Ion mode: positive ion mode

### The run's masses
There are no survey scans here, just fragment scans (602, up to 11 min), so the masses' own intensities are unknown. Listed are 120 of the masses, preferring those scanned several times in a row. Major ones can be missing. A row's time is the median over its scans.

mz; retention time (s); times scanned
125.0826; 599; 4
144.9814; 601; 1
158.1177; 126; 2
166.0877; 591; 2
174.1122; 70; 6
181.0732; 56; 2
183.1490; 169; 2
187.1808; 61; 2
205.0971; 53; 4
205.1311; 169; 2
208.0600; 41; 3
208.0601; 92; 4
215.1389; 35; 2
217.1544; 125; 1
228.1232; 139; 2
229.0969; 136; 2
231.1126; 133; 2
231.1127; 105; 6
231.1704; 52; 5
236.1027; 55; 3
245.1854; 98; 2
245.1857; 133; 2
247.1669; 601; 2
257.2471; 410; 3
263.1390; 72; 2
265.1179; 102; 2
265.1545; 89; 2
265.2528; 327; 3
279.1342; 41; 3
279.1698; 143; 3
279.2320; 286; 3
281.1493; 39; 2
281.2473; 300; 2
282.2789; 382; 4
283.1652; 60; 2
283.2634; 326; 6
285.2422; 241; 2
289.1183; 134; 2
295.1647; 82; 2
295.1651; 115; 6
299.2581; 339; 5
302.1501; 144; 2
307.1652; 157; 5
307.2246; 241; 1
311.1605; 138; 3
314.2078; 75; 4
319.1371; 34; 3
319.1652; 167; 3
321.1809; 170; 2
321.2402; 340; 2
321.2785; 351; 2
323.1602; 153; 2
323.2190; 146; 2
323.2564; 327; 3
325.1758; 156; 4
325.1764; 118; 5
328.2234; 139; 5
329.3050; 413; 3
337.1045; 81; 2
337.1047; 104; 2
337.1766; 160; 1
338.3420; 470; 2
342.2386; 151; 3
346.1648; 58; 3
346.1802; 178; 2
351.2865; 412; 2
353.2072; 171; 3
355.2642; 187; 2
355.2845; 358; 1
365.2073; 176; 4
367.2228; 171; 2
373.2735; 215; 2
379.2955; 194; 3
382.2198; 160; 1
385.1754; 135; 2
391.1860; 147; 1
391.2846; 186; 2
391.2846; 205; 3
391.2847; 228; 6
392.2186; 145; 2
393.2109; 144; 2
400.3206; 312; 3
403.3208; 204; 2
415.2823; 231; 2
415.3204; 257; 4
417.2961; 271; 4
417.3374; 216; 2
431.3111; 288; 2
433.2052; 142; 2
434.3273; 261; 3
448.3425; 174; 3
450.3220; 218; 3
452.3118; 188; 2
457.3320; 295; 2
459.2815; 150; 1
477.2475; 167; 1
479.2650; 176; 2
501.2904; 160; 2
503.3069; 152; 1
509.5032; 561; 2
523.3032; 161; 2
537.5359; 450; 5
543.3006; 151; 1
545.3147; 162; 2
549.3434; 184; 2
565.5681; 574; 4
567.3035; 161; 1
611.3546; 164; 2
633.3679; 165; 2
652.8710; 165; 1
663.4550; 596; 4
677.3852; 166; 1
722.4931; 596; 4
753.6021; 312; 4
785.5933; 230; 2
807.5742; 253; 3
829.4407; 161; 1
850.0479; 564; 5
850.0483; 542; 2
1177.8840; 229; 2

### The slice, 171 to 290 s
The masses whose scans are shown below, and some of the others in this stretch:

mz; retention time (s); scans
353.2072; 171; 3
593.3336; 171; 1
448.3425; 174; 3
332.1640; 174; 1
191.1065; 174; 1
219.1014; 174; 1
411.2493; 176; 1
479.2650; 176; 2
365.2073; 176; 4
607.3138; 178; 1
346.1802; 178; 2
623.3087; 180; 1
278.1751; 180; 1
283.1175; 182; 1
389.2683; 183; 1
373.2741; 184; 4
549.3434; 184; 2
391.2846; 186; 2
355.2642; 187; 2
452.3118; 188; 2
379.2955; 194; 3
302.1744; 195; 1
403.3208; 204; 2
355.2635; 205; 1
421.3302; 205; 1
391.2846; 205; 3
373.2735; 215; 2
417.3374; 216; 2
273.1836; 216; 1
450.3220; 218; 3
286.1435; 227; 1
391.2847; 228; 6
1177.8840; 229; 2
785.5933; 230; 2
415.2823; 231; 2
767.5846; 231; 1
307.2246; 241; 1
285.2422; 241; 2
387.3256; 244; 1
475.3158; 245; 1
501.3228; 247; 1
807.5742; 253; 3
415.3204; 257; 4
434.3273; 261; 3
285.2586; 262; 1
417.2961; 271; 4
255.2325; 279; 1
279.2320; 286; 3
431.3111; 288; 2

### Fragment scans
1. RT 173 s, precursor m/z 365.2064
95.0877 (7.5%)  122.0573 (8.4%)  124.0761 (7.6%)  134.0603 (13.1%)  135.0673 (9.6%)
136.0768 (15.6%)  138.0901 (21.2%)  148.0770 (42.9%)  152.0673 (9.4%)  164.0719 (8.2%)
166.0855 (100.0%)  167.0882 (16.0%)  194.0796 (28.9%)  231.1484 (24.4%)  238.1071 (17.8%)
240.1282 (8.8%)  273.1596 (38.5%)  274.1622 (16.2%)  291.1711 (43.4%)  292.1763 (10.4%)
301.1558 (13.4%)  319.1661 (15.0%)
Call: Best ion formula, uncertain: C19H29N2O5+.
Fragment ions:
319.1661 = C17H23N2O4+ (loss of C2H6O)
301.1558 = C17H21N2O3+
291.1711 = C16H23N2O3+ (loss of C3H6O2)
273.1596 = C16H21N2O2+ (loss of C3H8O3)
238.1071 = C12H16NO4+
231.1484 = C14H19N2O+
194.0796 = C10H12NO3+
166.0855 = C9H12NO2+
134.0603 = C8H8NO+
124.0761 = C7H10NO+

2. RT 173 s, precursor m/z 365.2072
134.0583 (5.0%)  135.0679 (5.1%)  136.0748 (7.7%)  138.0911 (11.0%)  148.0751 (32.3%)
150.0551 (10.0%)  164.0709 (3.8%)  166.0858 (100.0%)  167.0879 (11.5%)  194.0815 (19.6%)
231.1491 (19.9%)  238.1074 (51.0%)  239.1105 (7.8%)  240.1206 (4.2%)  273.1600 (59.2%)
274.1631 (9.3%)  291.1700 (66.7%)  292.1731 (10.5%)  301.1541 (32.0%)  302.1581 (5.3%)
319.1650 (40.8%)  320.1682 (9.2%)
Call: Best ion formula, uncertain: C19H29N2O5+.
Fragment ions:
319.1650 = C17H23N2O4+ (loss of C2H6O)
301.1541 = C17H21N2O3+
291.1700 = C16H23N2O3+ (loss of C3H6O2)
273.1600 = C16H21N2O2+ (loss of C3H8O3)
238.1074 = C12H16NO4+
231.1491 = C14H19N2O+
194.0815 = C10H12NO3+
166.0858 = C9H12NO2+
150.0551 = C8H8NO2+
148.0751 = C9H10NO+
138.0911 = C8H12NO+
136.0748 = C8H10NO+

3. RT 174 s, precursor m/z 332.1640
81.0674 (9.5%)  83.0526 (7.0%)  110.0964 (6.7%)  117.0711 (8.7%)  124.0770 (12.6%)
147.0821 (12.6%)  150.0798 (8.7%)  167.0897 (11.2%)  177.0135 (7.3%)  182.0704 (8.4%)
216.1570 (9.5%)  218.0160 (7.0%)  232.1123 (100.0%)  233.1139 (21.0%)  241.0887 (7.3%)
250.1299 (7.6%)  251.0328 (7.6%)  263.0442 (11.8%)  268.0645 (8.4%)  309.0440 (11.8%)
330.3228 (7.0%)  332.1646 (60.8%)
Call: Low-mass fragments fit 110.0964 C7H12N+.

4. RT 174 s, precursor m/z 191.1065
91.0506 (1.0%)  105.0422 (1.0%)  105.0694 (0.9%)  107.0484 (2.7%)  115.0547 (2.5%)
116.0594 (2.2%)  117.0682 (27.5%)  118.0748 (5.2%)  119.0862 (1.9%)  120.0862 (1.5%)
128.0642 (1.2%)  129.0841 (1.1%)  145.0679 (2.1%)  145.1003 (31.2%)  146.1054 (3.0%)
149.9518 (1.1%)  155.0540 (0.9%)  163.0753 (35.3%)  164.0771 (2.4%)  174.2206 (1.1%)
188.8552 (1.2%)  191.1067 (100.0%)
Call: The ion is C12H15O2+. A better scan would help confirm this.
Fragment ions:
191.1067 = C12H15O2+ (precursor)
163.0753 = C10H11O2+ (loss of C2H4)
145.1003 = C11H13+ (loss of CH2O2)
119.0862 = C9H11+ (loss of C3H4O2)
115.0547 = C9H7+ (loss of C3H8O2)
107.0484 = C7H7O+ (loss of C5H8O)

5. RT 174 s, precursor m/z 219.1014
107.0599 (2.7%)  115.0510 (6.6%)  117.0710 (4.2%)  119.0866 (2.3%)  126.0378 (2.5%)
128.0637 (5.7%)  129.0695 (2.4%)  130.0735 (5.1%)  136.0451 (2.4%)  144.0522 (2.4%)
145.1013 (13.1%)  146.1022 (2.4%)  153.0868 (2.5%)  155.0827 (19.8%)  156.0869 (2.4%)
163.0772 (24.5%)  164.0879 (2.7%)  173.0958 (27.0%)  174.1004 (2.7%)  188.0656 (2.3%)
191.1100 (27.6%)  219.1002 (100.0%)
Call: The ion is C13H15O3+. A better scan would help confirm this.

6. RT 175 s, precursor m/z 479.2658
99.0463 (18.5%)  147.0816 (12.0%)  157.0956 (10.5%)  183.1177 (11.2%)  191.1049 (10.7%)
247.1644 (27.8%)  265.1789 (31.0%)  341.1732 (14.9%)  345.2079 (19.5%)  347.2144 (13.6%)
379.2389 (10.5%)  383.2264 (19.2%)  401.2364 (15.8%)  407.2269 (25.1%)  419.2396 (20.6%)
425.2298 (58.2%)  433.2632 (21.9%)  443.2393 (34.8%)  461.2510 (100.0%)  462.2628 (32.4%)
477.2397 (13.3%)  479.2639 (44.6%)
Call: C26H39O8+; most likely C26H38O8 as [M+H]+. No structure assigned. A better scan would help confirm this.
Fragment ions:
479.2639 = C26H39O8+ (precursor)
462.2628 = C26H38O7+•
461.2510 = C26H37O7+ (loss of H2O)
443.2393 = C26H35O6+ (loss of 2 H2O)
425.2298 = C26H33O5+ (loss of 3 H2O)
419.2396 = C24H35O6+ (loss of C2H4O2)
345.2079 = C21H29O4+
265.1789 = C16H25O3+
183.1177 = C14H15+

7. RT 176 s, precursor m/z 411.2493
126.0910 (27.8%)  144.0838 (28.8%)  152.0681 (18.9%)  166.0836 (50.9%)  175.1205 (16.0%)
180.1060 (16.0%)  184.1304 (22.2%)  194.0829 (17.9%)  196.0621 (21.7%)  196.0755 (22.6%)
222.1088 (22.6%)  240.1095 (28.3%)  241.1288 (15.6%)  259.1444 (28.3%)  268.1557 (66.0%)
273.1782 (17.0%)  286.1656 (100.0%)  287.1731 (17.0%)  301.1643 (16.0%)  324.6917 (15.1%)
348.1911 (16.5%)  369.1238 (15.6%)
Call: C21H35N2O6+; most likely C21H34N2O6 as [M+H]+. No structure assigned. A better scan would help confirm this.
Fragment ions:
348.1911 = C20H28O5+•
301.1643 = C15H25O6+
286.1656 = C14H24NO5+
268.1557 = C14H22NO4+
240.1095 = C11H16N2O4+•
196.0755 = C13H10NO+
196.0621 = C12H8N2O+•
194.0829 = C13H10N2+•
126.0910 = C7H12NO+

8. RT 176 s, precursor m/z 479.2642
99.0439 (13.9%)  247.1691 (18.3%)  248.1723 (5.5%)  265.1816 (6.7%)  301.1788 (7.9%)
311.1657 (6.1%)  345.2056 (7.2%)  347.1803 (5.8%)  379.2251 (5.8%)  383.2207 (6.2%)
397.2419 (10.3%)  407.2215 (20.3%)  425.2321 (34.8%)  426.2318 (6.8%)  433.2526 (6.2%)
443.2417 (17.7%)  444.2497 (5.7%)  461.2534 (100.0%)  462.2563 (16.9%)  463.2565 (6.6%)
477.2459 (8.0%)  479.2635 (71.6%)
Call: C26H39O8+; most likely C26H38O8 as [M+H]+. No structure assigned.
Fragment ions:
479.2635 = C26H39O8+ (precursor)
461.2534 = C26H37O7+ (loss of H2O)
443.2417 = C26H35O6+ (loss of 2 H2O)
425.2321 = C26H33O5+ (loss of 3 H2O)
407.2215 = C26H31O4+
383.2207 = C24H31O4+
379.2251 = C25H31O3+
345.2056 = C21H29O4+
301.1788 = C19H25O3+
247.1691 = C16H23O2+
99.0439 = C5H7O2+

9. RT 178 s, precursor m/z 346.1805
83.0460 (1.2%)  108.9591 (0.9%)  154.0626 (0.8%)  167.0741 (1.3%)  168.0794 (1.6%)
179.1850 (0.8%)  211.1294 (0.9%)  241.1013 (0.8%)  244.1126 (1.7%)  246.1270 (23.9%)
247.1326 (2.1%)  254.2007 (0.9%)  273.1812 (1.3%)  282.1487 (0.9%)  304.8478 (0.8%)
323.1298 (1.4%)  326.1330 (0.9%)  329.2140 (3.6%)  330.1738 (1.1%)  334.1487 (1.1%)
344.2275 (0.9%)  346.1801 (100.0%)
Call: Best ion formula, uncertain: C23H24NO2+.
Fragment ions:
346.1801 = C23H24NO2+ (precursor)
246.1270 = C18H16N+
244.1126 = C18H14N+
Candidates, with the chance of each:
CC(=O)C=C(C)OCCc1ccccc1-c1c2ccccc2cc[n+]1C as [M]+, p=0.05
3-ethoxypropanoyl(triphenyl)azanium, CCOCCC(=O)[N+](c1ccccc1)(c1ccccc1)c1ccccc1 as [M]+, p=0.04
Crisnatol, CC(CO)(CO)NCc1cc2c3ccccc3ccc2c2ccccc12 as [M+H]+, p=0.03
something else, p=0.88

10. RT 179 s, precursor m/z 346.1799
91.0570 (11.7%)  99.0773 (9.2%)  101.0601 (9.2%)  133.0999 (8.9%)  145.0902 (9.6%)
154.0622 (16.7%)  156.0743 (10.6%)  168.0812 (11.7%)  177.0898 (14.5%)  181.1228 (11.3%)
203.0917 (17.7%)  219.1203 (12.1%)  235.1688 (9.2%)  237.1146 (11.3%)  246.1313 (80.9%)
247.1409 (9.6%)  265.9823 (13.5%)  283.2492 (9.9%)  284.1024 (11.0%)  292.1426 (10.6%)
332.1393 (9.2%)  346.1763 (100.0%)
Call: Low-mass fragments fit 101.0601 C5H9O2+.

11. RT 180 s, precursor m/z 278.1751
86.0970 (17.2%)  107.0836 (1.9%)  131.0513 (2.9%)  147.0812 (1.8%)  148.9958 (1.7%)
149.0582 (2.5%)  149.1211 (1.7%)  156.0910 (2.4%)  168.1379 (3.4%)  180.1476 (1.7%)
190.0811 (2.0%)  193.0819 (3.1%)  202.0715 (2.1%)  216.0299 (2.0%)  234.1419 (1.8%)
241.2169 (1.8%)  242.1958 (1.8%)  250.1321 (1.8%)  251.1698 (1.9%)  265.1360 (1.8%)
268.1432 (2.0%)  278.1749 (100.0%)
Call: C16H24NO3+; most likely C16H23NO3 as [M+H]+. No structure assigned.

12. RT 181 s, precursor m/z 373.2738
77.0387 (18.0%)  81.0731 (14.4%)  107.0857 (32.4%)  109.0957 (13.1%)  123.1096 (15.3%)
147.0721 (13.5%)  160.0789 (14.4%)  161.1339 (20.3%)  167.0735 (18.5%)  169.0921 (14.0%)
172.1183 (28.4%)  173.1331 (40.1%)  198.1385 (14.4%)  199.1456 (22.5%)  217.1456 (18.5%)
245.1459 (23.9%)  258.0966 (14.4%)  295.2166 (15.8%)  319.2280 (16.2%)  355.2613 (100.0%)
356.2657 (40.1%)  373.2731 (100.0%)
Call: The ion is C24H37O3+. Much of the strong signal is not assigned to this ion.

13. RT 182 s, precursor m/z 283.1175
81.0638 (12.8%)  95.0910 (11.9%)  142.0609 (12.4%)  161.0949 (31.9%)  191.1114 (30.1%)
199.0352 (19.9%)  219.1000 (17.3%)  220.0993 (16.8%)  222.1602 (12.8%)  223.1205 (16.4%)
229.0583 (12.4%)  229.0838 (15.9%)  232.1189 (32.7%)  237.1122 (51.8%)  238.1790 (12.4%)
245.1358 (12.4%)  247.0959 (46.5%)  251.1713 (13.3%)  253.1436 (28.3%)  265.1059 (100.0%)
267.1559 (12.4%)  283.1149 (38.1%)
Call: C14H19O6+; most likely C14H18O6 as [M+H]+. No structure assigned.

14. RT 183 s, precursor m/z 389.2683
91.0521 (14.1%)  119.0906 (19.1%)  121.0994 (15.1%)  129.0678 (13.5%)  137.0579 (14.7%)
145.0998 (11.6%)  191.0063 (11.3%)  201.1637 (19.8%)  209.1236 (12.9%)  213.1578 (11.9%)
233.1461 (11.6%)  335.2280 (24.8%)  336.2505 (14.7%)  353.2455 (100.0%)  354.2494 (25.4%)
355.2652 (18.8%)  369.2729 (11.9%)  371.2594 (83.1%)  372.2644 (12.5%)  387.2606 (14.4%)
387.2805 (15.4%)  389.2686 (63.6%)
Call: The ion is C24H37O4+.

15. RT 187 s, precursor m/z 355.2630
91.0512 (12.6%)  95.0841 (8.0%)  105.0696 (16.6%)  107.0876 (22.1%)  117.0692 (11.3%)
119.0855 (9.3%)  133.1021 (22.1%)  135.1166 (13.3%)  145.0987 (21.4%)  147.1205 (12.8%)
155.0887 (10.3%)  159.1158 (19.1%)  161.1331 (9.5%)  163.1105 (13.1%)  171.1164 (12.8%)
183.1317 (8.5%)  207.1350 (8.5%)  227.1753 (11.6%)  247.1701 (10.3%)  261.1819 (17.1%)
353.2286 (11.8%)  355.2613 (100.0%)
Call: The ion is C24H35O2+. May be an in-source fragment.

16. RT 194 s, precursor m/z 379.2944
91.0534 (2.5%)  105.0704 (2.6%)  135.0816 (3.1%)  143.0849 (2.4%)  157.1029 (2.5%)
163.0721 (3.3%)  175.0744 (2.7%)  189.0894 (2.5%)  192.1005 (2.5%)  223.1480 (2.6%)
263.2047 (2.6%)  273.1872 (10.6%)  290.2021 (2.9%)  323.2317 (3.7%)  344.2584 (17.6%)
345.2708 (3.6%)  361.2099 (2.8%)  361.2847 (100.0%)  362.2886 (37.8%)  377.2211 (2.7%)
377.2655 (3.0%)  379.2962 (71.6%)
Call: Best ion formula, uncertain: C22H39N2O3+. A better scan would help confirm this.
Fragment ions:
379.2962 = C22H39N2O3+ (precursor)
361.2847 = C22H37N2O2+ (loss of H2O)
344.2584 = C22H34NO2+ (loss of H2O + NH3)

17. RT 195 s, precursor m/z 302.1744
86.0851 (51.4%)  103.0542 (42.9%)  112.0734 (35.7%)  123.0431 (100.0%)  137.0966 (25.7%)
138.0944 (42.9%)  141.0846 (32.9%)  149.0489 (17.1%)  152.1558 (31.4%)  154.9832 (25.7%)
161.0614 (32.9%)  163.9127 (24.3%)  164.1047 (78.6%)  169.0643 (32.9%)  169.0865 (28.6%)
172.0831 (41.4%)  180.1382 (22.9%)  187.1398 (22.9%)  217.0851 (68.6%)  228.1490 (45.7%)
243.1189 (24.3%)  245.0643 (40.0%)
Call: Low-mass fragments fit 137.0966 C9H13O+, 103.0542 C8H7+.

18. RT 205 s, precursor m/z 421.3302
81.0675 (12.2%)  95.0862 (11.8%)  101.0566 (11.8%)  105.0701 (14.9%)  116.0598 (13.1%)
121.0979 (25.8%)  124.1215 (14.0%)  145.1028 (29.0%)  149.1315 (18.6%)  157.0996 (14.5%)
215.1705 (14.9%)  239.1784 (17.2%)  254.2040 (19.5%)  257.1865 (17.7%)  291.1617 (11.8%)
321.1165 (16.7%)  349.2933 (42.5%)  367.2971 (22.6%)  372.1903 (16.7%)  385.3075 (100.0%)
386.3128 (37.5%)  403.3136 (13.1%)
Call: Best ion formula, uncertain: C26H45O4+. Much of the strong signal is not assigned to this ion.

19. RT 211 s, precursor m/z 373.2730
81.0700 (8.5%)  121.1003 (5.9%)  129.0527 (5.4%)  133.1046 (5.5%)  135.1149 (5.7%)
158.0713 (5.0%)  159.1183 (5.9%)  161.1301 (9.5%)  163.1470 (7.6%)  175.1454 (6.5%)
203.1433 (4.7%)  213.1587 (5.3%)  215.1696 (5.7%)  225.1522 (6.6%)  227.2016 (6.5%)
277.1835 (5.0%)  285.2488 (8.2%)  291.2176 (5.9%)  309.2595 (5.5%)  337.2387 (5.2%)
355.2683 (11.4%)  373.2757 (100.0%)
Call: Best ion formula, uncertain: C24H37O3+.

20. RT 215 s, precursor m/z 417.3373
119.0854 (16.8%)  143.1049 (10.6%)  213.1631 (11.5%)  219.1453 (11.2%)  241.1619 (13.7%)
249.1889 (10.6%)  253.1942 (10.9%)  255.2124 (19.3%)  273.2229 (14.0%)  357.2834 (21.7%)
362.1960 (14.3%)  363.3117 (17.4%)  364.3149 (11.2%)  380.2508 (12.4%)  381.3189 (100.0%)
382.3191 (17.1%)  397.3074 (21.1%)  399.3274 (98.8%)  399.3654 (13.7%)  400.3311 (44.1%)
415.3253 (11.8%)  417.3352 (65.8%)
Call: The ion is C27H45O3+. A better scan would help confirm this.

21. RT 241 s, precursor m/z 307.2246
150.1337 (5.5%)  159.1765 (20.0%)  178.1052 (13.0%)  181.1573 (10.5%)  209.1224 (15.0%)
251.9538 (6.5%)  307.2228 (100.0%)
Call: The ion is C17H32NaO3+. This ion alone may not settle the call.

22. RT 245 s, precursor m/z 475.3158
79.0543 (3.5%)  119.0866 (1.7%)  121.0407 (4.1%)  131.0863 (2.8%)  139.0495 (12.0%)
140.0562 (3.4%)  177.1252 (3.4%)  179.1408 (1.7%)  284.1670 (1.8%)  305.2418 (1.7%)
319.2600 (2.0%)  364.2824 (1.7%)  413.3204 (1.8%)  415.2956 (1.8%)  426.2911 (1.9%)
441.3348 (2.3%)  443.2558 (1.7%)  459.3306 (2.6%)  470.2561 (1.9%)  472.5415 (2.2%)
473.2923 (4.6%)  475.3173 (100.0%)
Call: Precursor loses C2H4O2 to 415.2956. Low-mass fragments fit 139.0495 C6H7N2O2+, 131.0863 C10H11+, 79.0543 C6H7+.

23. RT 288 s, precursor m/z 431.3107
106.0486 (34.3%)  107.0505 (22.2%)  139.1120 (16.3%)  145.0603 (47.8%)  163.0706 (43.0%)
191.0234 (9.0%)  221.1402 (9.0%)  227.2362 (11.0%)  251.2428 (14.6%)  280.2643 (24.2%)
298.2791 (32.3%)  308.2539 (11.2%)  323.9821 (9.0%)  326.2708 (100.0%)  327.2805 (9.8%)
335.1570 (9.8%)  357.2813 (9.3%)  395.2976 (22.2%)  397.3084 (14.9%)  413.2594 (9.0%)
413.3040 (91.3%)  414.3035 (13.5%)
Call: Best ion formula, uncertain: C22H43N2O6+.
Fragment ions:
326.2708 = C19H36NO3+
280.2643 = C18H34NO+
227.2362 = C15H31O+
163.0706 = C5H11N2O4+
145.0603 = C5H9N2O3+
139.1120 = C9H15O+
106.0486 = C3H8NO3+

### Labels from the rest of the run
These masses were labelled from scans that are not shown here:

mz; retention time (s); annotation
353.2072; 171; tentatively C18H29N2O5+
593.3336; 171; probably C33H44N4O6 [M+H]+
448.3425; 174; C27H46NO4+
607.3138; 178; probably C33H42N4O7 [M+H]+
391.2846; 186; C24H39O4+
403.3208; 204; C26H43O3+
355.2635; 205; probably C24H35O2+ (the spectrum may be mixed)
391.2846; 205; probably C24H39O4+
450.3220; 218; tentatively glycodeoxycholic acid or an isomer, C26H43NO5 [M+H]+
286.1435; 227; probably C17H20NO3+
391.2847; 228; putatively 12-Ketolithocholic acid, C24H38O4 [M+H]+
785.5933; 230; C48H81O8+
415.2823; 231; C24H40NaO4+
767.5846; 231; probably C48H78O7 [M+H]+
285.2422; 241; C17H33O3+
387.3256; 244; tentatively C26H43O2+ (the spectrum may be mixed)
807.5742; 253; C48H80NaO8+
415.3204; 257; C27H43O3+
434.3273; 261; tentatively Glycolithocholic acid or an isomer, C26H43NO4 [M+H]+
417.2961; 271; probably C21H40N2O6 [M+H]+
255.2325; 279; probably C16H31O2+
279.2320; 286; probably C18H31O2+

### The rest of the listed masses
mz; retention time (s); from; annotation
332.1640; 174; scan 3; unlabelled
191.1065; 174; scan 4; probably C12H15O2+
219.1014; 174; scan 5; probably C13H15O3+
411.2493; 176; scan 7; probably C21H34N2O6 [M+H]+
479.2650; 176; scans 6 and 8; probably C26H38O8 [M+H]+
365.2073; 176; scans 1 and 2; tentatively C19H29N2O5+
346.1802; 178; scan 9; tentatively C23H24NO2+
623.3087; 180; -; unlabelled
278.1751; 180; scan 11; probably C16H23NO3 [M+H]+
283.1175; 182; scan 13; probably C14H18O6 [M+H]+
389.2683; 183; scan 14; probably C24H37O4+
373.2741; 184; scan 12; probably C24H37O3+ (the spectrum may be mixed)
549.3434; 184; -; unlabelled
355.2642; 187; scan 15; probably C24H35O2+
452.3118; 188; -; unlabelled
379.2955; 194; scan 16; tentatively C22H39N2O3+
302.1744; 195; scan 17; unlabelled
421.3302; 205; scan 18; tentatively C26H45O4+ (the spectrum may be mixed)
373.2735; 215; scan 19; tentatively C24H37O3+
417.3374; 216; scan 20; probably C27H45O3+
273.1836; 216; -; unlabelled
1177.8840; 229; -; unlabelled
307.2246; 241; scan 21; probably C17H32NaO3+
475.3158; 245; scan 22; unlabelled
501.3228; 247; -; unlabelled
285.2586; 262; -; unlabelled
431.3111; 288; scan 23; tentatively C22H43N2O6+